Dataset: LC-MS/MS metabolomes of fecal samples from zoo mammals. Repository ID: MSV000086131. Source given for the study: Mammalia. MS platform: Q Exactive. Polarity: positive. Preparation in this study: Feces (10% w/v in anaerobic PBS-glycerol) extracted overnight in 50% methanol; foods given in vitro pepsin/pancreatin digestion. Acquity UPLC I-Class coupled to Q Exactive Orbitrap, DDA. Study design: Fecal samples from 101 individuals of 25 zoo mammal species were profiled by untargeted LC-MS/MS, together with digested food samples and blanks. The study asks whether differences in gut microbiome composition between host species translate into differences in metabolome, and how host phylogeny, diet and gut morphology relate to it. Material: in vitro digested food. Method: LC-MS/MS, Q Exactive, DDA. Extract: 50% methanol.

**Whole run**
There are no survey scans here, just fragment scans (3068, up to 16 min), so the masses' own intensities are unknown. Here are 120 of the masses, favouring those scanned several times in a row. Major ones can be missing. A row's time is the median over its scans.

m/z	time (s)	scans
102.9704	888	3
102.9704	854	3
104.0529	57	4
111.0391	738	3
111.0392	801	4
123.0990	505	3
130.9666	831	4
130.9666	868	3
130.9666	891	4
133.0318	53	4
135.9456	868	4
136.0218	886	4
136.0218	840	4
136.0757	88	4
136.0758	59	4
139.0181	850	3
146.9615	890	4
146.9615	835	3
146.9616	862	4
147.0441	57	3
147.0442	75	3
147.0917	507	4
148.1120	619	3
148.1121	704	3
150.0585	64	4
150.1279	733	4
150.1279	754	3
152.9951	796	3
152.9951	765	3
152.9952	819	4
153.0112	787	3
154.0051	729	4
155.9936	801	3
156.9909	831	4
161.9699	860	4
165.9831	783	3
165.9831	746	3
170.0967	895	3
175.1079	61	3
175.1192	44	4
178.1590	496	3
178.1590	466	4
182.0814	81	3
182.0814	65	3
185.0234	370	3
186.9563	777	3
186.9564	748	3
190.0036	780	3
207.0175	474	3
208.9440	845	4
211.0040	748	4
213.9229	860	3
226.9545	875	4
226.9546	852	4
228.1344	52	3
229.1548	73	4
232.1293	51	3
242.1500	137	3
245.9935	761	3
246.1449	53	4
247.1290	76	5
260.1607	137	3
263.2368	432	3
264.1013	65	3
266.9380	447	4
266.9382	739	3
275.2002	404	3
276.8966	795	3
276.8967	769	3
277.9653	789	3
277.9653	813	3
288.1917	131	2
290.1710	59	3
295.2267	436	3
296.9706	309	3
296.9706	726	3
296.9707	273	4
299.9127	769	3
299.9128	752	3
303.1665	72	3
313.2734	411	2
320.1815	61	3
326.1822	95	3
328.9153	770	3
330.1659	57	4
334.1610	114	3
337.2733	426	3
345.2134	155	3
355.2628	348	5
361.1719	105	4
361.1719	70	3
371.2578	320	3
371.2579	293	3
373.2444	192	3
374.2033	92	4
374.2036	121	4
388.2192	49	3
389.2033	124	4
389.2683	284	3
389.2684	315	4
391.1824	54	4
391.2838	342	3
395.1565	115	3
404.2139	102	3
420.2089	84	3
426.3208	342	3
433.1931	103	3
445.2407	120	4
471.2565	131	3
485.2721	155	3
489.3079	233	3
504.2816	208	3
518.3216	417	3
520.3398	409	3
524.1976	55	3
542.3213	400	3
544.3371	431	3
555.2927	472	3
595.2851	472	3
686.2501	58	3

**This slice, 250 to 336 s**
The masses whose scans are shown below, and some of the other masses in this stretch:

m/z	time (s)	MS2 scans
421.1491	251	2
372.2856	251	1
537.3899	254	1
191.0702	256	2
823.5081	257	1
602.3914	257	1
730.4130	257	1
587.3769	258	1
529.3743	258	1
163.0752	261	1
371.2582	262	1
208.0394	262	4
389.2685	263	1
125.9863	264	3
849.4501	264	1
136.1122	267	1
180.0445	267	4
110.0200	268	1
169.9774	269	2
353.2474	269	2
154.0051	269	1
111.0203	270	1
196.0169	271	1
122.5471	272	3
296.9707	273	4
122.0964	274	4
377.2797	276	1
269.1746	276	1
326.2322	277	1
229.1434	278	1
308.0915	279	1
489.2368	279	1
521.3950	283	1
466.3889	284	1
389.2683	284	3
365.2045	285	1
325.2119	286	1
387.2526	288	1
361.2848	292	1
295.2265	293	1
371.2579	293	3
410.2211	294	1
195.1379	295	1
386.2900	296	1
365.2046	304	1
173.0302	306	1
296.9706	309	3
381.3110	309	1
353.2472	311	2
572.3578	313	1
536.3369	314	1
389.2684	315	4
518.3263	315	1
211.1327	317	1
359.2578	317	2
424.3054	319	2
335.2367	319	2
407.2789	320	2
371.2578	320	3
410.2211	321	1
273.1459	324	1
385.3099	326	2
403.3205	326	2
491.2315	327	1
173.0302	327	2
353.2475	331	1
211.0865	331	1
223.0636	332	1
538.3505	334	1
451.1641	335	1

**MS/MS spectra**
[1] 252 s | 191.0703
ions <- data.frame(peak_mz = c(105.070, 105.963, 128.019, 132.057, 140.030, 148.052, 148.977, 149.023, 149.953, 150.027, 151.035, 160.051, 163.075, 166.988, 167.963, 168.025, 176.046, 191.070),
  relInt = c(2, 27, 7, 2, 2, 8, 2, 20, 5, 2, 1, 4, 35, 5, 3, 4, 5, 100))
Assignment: Ion formula C11H11O3+; adduct and structure open.
Assigned peaks: m/z 191.070 C11H11O3+ precursor; m/z 176.046 C10H8O3+•; m/z 163.075 C10H11O2+ (loss of CO); m/z 160.051 C10H8O2+•; m/z 149.023 C8H5O3+ (loss of C3H6); m/z 148.052 C9H8O2+•; m/z 105.070 C8H9+ (loss of C3H2O3)

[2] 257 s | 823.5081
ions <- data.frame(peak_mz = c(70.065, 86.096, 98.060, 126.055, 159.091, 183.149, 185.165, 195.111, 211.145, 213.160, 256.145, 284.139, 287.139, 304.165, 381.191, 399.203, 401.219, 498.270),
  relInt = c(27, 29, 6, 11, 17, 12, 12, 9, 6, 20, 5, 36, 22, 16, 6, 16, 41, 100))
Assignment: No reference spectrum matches. No confident formula. Low-mass fragments fit 159.091 C10H11N2+, 126.055 C6H8NO2+, 98.060 C5H8NO+, 86.096 C5H12N+, 70.065 C4H8N+. Often a marker: 159.091 (tryptophan immonium), 86.096 (leucine or isoleucine immonium), 70.065 (proline immonium); isomers are possible.

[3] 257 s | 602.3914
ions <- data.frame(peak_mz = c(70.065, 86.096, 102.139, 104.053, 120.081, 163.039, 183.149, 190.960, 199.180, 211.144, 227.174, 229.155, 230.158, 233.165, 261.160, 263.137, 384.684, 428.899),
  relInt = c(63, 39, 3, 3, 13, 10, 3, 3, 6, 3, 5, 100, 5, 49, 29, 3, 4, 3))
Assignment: Likely formula C32H51N5O6 ([M+H]+, ion C32H52N5O6+).
Assigned peaks: m/z 261.160 C15H21N2O2+; m/z 233.165 C14H21N2O+; m/z 229.155 C11H21N2O3+; m/z 199.180 C11H23N2O+; m/z 163.039 C9H7O3+; m/z 120.081 C8H10N+; m/z 86.096 C5H12N+; m/z 70.065 C4H8N+

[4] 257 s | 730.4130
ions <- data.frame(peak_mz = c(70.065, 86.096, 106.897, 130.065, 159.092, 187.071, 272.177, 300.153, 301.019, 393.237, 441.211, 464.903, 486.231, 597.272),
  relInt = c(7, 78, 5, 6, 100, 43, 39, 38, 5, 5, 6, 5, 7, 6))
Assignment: Likely formula C36H55N7O9 ([M+H]+, ion C36H56N7O9+).
Assigned peaks: m/z 486.231 C19H32N7O8+; m/z 441.211 C22H33O9+; m/z 272.177 C18H24O2+•; m/z 187.071 C7H11N2O4+; m/z 159.092 C10H11N2+; m/z 130.065 C9H8N+; m/z 86.096 C5H12N+; m/z 70.065 C4H8N+

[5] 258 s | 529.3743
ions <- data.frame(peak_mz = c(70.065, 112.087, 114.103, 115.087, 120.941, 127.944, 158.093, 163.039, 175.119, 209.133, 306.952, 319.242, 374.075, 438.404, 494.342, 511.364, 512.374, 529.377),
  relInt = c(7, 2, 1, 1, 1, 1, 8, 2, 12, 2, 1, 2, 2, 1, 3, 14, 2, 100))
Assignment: [M+H-2H2O]+ of C30H52N4O6; probably Arg-CA, CC(CCC(=O)NC(CCCNC(=N)N)C(=O)O)C1CCC2C3C(O)CC4CC(O)CCC4(C)C3CC(O)C12C or a near isomer.
Possible structures for C30H52N4O6 [M+H-2H2O]+ (probability): Arg-CA, CC(CCC(=O)NC(CCCNC(=N)N)C(=O)O)C1CCC2C3C(O)CC4CC(O)CCC4(C)C3CC(O)C12C 47%; not listed 53%
Assigned peaks: m/z 529.377 C30H49N4O4+ precursor; m/z 511.364 C30H47N4O3+ (loss of H2O); m/z 319.242 C24H31+; m/z 209.133 C16H17+; m/z 175.119 C6H15N4O2+; m/z 163.039 C9H7O3+; m/z 158.093 C6H12N3O2+; m/z 115.087 C5H11N2O+; m/z 114.103 C5H12N3+; m/z 112.087 C5H10N3+; m/z 70.065 C4H8N+

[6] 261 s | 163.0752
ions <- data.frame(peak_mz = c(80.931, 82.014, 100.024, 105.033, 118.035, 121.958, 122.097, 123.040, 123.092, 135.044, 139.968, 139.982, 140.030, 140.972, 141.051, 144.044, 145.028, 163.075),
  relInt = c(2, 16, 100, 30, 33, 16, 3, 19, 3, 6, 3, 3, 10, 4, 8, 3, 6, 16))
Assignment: Ion formula C10H11O2+; adduct and structure open. Some main peaks are unassigned, so the spectrum may be mixed.

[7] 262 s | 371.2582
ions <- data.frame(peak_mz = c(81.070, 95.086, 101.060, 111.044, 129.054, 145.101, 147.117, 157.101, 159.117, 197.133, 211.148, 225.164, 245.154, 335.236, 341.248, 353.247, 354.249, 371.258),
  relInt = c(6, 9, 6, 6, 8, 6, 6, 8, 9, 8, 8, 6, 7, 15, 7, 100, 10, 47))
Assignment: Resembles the [M+H-2H2O]+ spectrum of Cygnocholic acid (CC(CCC(=O)O)C1CC(O)C2C3C(O)CC4CC(O)CCC4(C)C3CCC12C, m/z 373.2737); the precursor differs by -H2. That gives C24H35O3+. Treat the relationship as a lead only.
Assigned peaks: m/z 371.258 C24H35O3+ precursor; m/z 353.247 C24H33O2+ (loss of H2O); m/z 335.236 C24H31O+ (loss of 2 H2O); m/z 245.154 C16H21O2+; m/z 225.164 C17H21+; m/z 211.148 C16H19+; m/z 197.133 C15H17+; m/z 159.117 C12H15+; m/z 157.101 C12H13+; m/z 147.117 C11H15+; m/z 145.101 C11H13+; m/z 95.086 C7H11+

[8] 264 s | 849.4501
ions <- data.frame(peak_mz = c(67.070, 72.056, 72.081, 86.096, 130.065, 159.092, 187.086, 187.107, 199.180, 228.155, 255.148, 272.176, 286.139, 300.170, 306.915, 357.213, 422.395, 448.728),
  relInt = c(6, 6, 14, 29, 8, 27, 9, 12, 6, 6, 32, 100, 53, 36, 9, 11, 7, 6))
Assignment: [M+H]+ of C43H60N8O10; a weak lead is CCC(C)C(NC(=O)C(N)Cc1c[nH]c2ccccc12)C(=O)NC(CC(C)C)C(=O)NCC(=O)NC(CC(=O)O)C(=O)NC(C(=O)NC(Cc1ccccc1)C(=O)O)C(C)C or something close to it.
Assigned peaks: m/z 422.395 C23H48N7+; m/z 300.170 C17H22N3O2+; m/z 286.139 C10H18N6O4+•; m/z 272.176 C16H22N3O+; m/z 199.180 C11H23N2O+; m/z 187.107 C8H15N2O3+; m/z 187.086 C11H11N2O+; m/z 159.092 C10H11N2+; m/z 130.065 C9H8N+; m/z 86.096 C5H12N+; m/z 72.081 C4H10N+

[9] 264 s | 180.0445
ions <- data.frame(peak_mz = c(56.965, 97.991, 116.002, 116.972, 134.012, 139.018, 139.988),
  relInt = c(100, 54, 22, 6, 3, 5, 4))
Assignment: Probably not a sample metabolite as such: calcium adduct ion, CaC6H10N3O+.

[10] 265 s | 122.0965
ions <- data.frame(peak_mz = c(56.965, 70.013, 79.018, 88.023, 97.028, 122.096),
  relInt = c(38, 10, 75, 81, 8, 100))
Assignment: Best ion formula, uncertain: C8H12N+. Possibly formed in the source. Some main peaks are unassigned, so the spectrum may be mixed.

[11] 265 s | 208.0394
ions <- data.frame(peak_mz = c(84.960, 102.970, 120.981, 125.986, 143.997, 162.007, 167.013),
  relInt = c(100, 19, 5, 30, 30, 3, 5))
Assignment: Probably not a sample metabolite as such: calcium adduct ion, CaC7H10N3O2+.

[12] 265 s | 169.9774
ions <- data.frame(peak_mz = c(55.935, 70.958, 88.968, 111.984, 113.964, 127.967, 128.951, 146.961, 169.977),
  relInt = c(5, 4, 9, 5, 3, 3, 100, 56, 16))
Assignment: Reads as inorganic or metal-containing ion.

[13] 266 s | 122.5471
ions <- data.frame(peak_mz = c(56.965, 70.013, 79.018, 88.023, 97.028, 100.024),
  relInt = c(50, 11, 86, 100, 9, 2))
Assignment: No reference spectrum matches. No confident formula.

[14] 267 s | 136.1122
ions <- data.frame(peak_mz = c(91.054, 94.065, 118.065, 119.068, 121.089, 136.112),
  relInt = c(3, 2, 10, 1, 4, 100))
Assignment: Ion formula C9H14N+; adduct and structure open.

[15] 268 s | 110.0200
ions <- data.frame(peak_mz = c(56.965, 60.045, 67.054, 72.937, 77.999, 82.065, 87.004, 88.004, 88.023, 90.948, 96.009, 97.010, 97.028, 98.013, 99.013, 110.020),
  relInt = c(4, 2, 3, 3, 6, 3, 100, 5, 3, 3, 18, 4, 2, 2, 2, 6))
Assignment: Reads as inorganic or metal-containing ion. A better scan would help confirm this.

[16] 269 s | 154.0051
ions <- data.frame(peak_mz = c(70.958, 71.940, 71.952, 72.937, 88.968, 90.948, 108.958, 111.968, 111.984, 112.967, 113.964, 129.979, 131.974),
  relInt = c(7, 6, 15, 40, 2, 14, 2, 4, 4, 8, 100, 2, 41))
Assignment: Reads as inorganic or metal-containing ion.

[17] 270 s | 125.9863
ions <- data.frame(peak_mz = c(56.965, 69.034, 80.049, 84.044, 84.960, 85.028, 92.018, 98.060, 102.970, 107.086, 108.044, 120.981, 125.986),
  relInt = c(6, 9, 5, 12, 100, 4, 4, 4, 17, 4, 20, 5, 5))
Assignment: Probably not a sample metabolite as such: calcium adduct ion, CaC3H4NO2+.

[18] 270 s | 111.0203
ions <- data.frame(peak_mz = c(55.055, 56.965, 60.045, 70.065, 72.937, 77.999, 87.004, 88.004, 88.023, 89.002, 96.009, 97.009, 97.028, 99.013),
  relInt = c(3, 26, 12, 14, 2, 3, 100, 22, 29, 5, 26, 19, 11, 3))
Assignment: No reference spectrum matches. No confident formula.

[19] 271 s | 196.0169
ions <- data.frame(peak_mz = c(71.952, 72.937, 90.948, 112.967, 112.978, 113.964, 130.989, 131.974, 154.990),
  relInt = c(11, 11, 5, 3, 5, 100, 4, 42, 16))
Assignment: Reads as inorganic or metal-containing ion.

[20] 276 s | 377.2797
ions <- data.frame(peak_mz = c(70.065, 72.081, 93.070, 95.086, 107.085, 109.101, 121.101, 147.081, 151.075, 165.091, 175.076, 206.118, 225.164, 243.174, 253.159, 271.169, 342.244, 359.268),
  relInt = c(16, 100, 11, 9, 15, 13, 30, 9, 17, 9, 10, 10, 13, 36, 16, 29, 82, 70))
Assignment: Likely formula C22H36N2O3 ([M+H]+, ion C22H37N2O3+).
Assigned peaks: m/z 359.268 C22H35N2O2+ (loss of H2O); m/z 342.244 C22H32NO2+ (loss of H2O + NH3); m/z 243.174 C17H23O+; m/z 206.118 C12H16NO2+; m/z 175.076 C11H11O2+; m/z 165.091 C10H13O2+; m/z 151.075 C9H11O2+; m/z 147.081 C10H11O+; m/z 121.101 C9H13+; m/z 109.101 C8H13+; m/z 107.085 C8H11+; m/z 95.086 C7H11+; m/z 93.070 C7H9+; m/z 72.081 C4H10N+; m/z 70.065 C4H8N+

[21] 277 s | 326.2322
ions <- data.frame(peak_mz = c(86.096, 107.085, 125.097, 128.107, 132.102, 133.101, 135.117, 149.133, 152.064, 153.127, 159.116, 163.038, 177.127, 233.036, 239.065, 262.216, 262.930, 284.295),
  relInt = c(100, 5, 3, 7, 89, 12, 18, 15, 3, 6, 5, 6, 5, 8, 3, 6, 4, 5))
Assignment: Ion formula C18H32NO4+; adduct and structure open. Likely class: Carboxylic acids and derivatives.
Possible structures for C18H31NO4 [M+H]+ (probability): N-<9,10-dihydrojasmonoyl>-(S)-isoleucine, CCCCCC1C(=O)CCC1CC(=O)NC(C(=O)O)C(C)CC 21%; not listed 79%
Assigned peaks: m/z 262.216 C17H28NO+ (loss of CH2O2 + H2O); m/z 177.127 C12H17O+; m/z 163.038 C9H7O3+; m/z 159.116 C12H15+; m/z 153.127 C10H17O+; m/z 149.133 C11H17+; m/z 135.117 C10H15+; m/z 133.101 C10H13+; m/z 132.102 C6H14NO2+; m/z 128.107 C7H14NO+; m/z 107.085 C8H11+; m/z 86.096 C5H12N+

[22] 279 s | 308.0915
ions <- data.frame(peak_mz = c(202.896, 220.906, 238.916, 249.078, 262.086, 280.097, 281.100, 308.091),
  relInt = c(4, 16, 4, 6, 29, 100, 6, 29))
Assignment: Likely formula C18H13NO4 ([M+H]+, ion C18H14NO4+).
Assigned peaks: m/z 308.091 C18H14NO4+ precursor; m/z 280.097 C17H14NO3+ (loss of CO); m/z 262.086 C17H12NO2+ (loss of CH2O2)

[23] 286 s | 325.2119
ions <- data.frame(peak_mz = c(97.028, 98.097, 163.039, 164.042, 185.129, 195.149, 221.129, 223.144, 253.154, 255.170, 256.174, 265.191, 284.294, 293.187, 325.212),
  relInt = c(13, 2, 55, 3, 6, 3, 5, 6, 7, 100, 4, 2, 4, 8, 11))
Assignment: Ion formula C17H29N2O4+; adduct and structure open. Another ion of the same compound would help confirm this.
Assigned peaks: m/z 325.212 C17H29N2O4+ precursor; m/z 255.170 C13H23N2O3+ (loss of C4H6O); m/z 253.154 C13H21N2O3+ (loss of C4H8O); m/z 223.144 C12H19N2O2+; m/z 221.129 C12H17N2O2+; m/z 185.129 C9H17N2O2+; m/z 163.039 C9H7O3+; m/z 97.028 C5H5O2+

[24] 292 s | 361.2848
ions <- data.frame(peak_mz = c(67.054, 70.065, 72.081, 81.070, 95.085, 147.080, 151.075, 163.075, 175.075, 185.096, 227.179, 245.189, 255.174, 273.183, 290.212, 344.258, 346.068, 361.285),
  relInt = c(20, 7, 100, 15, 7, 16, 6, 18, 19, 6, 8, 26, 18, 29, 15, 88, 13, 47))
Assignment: Ion formula C22H37N2O2+; adduct and structure open.
Assigned peaks: m/z 361.285 C22H37N2O2+ precursor; m/z 344.258 C22H34NO2+ (loss of NH3); m/z 290.212 C18H28NO2+ (loss of C4H9N); m/z 245.189 C17H25O+; m/z 227.179 C17H23+; m/z 185.096 C13H13O+; m/z 175.075 C11H11O2+; m/z 163.075 C10H11O2+; m/z 151.075 C9H11O2+; m/z 147.080 C10H11O+; m/z 95.085 C7H11+; m/z 81.070 C6H9+; m/z 72.081 C4H10N+; m/z 70.065 C4H8N+; m/z 67.054 C5H7+

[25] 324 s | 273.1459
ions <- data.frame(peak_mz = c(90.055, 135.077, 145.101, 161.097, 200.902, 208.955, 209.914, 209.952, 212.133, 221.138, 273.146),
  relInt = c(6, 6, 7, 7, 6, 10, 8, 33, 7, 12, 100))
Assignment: Best ion formula, uncertain: C15H22NaO3+. Another ion of the same compound would help confirm this.

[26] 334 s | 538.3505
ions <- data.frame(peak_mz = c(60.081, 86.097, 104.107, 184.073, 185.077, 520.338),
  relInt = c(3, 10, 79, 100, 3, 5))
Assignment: [M+H]+ of LPC 18:1;O, C26H52NO8P.
Assigned peaks: m/z 184.073 C5H15NO4P+; m/z 104.107 C5H14NO+; m/z 86.097 C5H12N+

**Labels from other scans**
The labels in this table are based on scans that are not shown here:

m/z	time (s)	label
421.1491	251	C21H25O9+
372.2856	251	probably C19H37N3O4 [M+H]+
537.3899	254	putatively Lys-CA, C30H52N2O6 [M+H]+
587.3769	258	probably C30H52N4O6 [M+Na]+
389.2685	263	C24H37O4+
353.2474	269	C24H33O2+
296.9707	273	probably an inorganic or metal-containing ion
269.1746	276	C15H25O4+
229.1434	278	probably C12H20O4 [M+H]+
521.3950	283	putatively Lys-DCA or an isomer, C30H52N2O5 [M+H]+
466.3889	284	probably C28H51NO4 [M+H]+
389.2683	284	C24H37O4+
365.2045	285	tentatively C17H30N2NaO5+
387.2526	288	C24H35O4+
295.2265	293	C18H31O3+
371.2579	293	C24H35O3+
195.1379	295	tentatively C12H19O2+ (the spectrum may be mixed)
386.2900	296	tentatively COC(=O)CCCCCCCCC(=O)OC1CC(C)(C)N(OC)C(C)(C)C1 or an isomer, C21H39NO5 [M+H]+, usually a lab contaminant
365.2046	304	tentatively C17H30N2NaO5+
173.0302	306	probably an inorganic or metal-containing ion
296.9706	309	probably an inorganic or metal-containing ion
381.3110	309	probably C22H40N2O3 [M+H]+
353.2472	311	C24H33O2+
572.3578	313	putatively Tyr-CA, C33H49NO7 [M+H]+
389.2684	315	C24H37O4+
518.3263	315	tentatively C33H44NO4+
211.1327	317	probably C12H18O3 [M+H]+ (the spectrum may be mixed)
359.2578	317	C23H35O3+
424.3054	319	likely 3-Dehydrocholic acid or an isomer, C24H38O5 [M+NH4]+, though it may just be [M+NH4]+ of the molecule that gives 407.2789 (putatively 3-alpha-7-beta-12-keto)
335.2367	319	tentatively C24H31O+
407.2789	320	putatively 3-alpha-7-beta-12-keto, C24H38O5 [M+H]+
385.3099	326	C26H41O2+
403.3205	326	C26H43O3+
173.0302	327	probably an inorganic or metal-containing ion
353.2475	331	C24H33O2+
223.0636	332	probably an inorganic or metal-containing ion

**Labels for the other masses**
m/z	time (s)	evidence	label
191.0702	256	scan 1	C11H11O3+
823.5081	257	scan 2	not assigned
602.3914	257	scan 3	probably C32H51N5O6 [M+H]+
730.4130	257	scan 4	probably C36H55N7O9 [M+H]+
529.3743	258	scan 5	likely Arg-CA or an isomer, C30H52N4O6 [M+H-2H2O]+
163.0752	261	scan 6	probably C10H11O2+ (the spectrum may be mixed)
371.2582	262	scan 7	C24H35O3+
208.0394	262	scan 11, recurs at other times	probably a calcium adduct ion (perhaps background, or a peak's tail)
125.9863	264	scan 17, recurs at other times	probably a calcium adduct ion (perhaps background, or a peak's tail)
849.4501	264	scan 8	tentatively CCC(C)C(NC(=O)C(N)Cc1c[nH]c2ccccc12)C(=O)NC(CC(C)C)C(=O)NCC(=O)NC(CC(=O)O)C(=O)NC(C(=O)NC(Cc1ccccc1)C(=O)O)C(C)C or an isomer, C43H60N8O10 [M+H]+
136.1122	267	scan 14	probably C9H14N+
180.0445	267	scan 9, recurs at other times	probably a calcium adduct ion (perhaps background, or a peak's tail)
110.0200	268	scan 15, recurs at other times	probably an inorganic or metal-containing ion (perhaps background, or a peak's tail)
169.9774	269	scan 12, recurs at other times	probably an inorganic or metal-containing ion (perhaps background, or a peak's tail)
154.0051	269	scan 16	probably an inorganic or metal-containing ion
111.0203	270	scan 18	not assigned
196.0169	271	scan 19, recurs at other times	probably an inorganic or metal-containing ion (perhaps background, or a peak's tail)
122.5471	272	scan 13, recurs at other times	not assigned (perhaps background, or a peak's tail)
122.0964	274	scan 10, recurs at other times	tentatively C8H12N+ (the spectrum may be mixed) (perhaps background, or a peak's tail)
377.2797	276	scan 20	probably C22H36N2O3 [M+H]+
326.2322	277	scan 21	C18H32NO4+
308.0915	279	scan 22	probably C18H13NO4 [M+H]+
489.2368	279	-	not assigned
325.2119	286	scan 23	probably C17H29N2O4+
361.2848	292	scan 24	C22H37N2O2+
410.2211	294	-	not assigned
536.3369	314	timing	probably [M+H-2H2O]+ of the molecule that gives 572.3578 (putatively Tyr-CA)
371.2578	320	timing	probably [M+H-2H2O]+ of the molecule that gives 407.2789 (putatively 3-alpha-7-beta-12-keto)
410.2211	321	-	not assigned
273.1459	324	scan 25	tentatively C15H22NaO3+
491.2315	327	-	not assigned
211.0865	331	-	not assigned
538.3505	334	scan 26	LPC 18:1;O, C26H52NO8P [M+H]+
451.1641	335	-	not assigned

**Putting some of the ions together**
- At 313 s, 2 masses probably come from one molecule, putatively Tyr-CA (C33H49NO7): 572.3578 [M+H]+ and 536.3369 [M+H-2H2O]+.
- At 320 s, 2 masses probably come from one molecule, putatively 3-alpha-7-beta-12-keto (C24H38O5): 407.2789 [M+H]+ and 371.2578 [M+H-2H2O]+.